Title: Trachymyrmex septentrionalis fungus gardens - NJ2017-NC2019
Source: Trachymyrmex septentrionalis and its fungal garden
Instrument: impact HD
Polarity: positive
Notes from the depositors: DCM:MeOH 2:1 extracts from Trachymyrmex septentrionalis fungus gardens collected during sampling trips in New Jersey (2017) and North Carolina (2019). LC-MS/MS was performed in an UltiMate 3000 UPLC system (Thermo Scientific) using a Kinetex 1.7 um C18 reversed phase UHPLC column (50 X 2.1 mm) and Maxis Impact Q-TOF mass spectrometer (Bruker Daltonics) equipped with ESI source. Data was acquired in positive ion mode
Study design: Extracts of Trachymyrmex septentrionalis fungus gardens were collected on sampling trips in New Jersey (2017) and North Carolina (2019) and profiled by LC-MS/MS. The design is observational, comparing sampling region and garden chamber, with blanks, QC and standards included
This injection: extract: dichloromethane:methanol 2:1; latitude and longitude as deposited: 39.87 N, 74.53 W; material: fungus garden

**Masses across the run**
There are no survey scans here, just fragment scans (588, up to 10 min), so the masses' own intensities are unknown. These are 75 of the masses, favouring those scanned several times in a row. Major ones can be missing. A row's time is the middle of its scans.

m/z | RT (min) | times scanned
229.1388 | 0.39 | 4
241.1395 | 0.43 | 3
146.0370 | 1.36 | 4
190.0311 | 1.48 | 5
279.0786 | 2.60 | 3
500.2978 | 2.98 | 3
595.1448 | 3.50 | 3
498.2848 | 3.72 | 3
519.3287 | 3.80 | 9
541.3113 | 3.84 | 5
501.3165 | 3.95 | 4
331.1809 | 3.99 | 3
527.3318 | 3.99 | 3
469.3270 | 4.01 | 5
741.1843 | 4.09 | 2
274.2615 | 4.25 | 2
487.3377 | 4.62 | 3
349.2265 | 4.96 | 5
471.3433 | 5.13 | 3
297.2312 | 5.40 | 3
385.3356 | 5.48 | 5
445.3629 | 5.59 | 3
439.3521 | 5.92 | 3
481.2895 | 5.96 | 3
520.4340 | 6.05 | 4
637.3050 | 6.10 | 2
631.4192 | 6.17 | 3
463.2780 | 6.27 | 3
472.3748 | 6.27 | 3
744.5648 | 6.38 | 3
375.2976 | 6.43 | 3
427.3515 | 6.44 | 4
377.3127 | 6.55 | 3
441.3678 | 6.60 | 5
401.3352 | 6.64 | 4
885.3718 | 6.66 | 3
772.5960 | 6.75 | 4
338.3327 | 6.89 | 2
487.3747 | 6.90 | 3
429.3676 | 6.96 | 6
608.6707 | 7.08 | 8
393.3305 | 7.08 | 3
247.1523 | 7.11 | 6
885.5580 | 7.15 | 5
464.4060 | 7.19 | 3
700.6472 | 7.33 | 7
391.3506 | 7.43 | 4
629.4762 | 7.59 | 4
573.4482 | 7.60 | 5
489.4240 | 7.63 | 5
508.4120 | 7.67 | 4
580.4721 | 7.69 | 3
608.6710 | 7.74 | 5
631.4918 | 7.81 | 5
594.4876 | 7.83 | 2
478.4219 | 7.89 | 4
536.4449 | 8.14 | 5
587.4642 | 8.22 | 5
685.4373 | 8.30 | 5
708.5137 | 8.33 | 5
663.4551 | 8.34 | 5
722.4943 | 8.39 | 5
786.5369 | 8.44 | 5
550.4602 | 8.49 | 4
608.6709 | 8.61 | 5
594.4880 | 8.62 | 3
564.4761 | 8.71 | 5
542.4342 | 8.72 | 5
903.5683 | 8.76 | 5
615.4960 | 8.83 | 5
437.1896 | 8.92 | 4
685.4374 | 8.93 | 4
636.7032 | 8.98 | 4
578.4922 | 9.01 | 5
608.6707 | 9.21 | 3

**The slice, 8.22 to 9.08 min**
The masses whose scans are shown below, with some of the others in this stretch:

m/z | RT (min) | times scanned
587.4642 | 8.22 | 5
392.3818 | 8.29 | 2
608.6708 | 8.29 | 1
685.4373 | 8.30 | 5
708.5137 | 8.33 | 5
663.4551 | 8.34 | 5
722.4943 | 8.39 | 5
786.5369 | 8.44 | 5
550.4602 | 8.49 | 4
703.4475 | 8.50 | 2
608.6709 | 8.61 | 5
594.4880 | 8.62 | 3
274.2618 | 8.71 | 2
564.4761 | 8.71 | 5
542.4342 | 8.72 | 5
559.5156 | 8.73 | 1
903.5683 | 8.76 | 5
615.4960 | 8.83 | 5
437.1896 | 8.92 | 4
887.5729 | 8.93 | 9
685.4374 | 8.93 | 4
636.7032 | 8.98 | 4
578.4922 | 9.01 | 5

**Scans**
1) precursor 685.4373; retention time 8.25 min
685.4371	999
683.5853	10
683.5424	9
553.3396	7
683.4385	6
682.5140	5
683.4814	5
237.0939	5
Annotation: Ion formula C42H63NaO4P+; adduct and structure open. This ion alone may not settle the call.

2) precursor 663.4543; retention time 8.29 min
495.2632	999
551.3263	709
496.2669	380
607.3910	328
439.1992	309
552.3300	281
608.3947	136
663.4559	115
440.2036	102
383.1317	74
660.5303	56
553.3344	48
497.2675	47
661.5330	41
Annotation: Ion formula C42H64O4P+; adduct and structure open. A better scan would help confirm this.

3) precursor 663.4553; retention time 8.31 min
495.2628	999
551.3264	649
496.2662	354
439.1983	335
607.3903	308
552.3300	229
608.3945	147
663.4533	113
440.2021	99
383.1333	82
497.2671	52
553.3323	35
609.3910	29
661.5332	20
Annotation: Ion formula C42H64O4P+; adduct and structure open. A better scan would help confirm this.

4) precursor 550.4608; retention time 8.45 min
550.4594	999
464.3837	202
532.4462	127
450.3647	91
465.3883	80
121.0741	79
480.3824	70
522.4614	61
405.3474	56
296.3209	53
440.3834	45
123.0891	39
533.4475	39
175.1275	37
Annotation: Not annotated.

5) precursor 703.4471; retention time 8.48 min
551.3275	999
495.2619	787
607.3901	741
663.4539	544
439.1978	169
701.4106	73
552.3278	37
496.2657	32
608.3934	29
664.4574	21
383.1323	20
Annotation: Ion formula probably C42H65NaO5P+.
Annotated peaks:
m/z 663.4539 C42H64O4P+ (loss of HNaO)

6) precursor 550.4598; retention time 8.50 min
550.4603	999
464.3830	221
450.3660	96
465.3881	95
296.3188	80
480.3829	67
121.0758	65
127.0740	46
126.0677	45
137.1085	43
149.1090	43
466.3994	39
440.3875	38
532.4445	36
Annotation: Fragments with one fitting formula: 121.0758 C7H9N2+.

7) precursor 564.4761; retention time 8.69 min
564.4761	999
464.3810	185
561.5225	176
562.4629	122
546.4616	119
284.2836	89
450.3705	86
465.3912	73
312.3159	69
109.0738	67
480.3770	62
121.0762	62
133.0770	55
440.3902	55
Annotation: Fragments with one fitting formula: 121.0762 C7H9N2+.

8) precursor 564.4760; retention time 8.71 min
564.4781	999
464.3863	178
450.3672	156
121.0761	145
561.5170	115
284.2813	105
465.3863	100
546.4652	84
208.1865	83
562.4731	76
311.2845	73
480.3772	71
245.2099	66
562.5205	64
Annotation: Neutral losses: H2O to 546.4652. Fragments with one fitting formula: 121.0761 C7H9N2+.

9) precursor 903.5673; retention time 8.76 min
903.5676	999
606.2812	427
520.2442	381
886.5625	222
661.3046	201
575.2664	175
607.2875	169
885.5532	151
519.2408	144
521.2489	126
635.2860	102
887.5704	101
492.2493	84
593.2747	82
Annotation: Ion formula probably C55H75N4O7+. A better scan would help confirm this.
Annotated peaks:
m/z 492.2493 C28H34N3O5+
m/z 519.2408 C34H33NO4+•
m/z 520.2442 C29H34N3O6+
m/z 593.2747 C35H37N4O5+
m/z 635.2860 C37H39N4O6+
m/z 661.3046 C41H43NO7+•
m/z 885.5532 C55H73N4O6+ (loss of H2O)
m/z 886.5625 C55H74N4O6+•
m/z 903.5676 precursor

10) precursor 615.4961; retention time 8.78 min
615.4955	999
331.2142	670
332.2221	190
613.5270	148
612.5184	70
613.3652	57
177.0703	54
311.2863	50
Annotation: Candidate ion formulas, none certain: C34H67N2O7+, score 0.13.

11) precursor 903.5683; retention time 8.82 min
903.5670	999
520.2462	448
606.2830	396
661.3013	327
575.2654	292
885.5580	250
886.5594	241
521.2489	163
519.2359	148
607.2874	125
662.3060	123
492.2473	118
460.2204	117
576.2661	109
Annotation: Ion C55H75N4O7+, likely [M+H]+ of C55H74N4O7; structure open. A better scan would help confirm this.
Annotated peaks:
m/z 460.2204 C24H32N2O7+•
m/z 519.2359 C29H33N3O6+•
m/z 575.2654 C35H35N4O4+
m/z 606.2830 C36H38N4O5+•
m/z 661.3013 C39H41N4O6+
m/z 886.5594 C55H74N4O6+•
m/z 903.5670 precursor

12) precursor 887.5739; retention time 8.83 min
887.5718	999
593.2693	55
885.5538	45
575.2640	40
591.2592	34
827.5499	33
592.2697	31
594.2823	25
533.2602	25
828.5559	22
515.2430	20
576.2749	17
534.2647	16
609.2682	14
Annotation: Neutral losses: C2H4O2 to 827.5499.

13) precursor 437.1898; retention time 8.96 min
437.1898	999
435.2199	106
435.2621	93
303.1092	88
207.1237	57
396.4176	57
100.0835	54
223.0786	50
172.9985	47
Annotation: Ion formula probably C25H29N2O3S+. A better scan would help confirm this.

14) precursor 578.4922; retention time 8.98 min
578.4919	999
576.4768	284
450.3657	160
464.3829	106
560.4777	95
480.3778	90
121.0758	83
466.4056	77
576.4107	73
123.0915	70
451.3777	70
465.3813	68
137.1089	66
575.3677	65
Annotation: Fragments with one fitting formula: 123.0915 C7H11N2+, 121.0758 C7H9N2+.

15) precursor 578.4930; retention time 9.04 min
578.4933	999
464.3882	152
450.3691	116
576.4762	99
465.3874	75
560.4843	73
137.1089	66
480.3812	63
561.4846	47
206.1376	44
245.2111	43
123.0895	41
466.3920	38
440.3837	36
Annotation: No confident match or formula.

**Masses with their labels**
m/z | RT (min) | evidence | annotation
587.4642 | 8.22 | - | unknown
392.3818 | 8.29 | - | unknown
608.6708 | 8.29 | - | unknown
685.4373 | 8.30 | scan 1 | probably C42H63NaO4P+
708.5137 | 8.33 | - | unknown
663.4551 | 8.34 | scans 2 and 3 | probably C42H64O4P+
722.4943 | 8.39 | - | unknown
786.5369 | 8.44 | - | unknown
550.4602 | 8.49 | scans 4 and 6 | unknown
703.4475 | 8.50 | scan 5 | tentatively C42H65NaO5P+
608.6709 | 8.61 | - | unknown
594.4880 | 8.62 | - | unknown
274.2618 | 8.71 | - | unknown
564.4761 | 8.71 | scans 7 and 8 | unknown
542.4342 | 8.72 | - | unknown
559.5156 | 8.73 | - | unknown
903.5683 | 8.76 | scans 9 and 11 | probably C55H74N4O7 [M+H]+
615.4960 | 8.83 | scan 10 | unknown
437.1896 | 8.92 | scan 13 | tentatively C25H29N2O3S+
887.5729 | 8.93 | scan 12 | unknown
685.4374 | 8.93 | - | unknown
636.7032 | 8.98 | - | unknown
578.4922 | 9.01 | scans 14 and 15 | unknown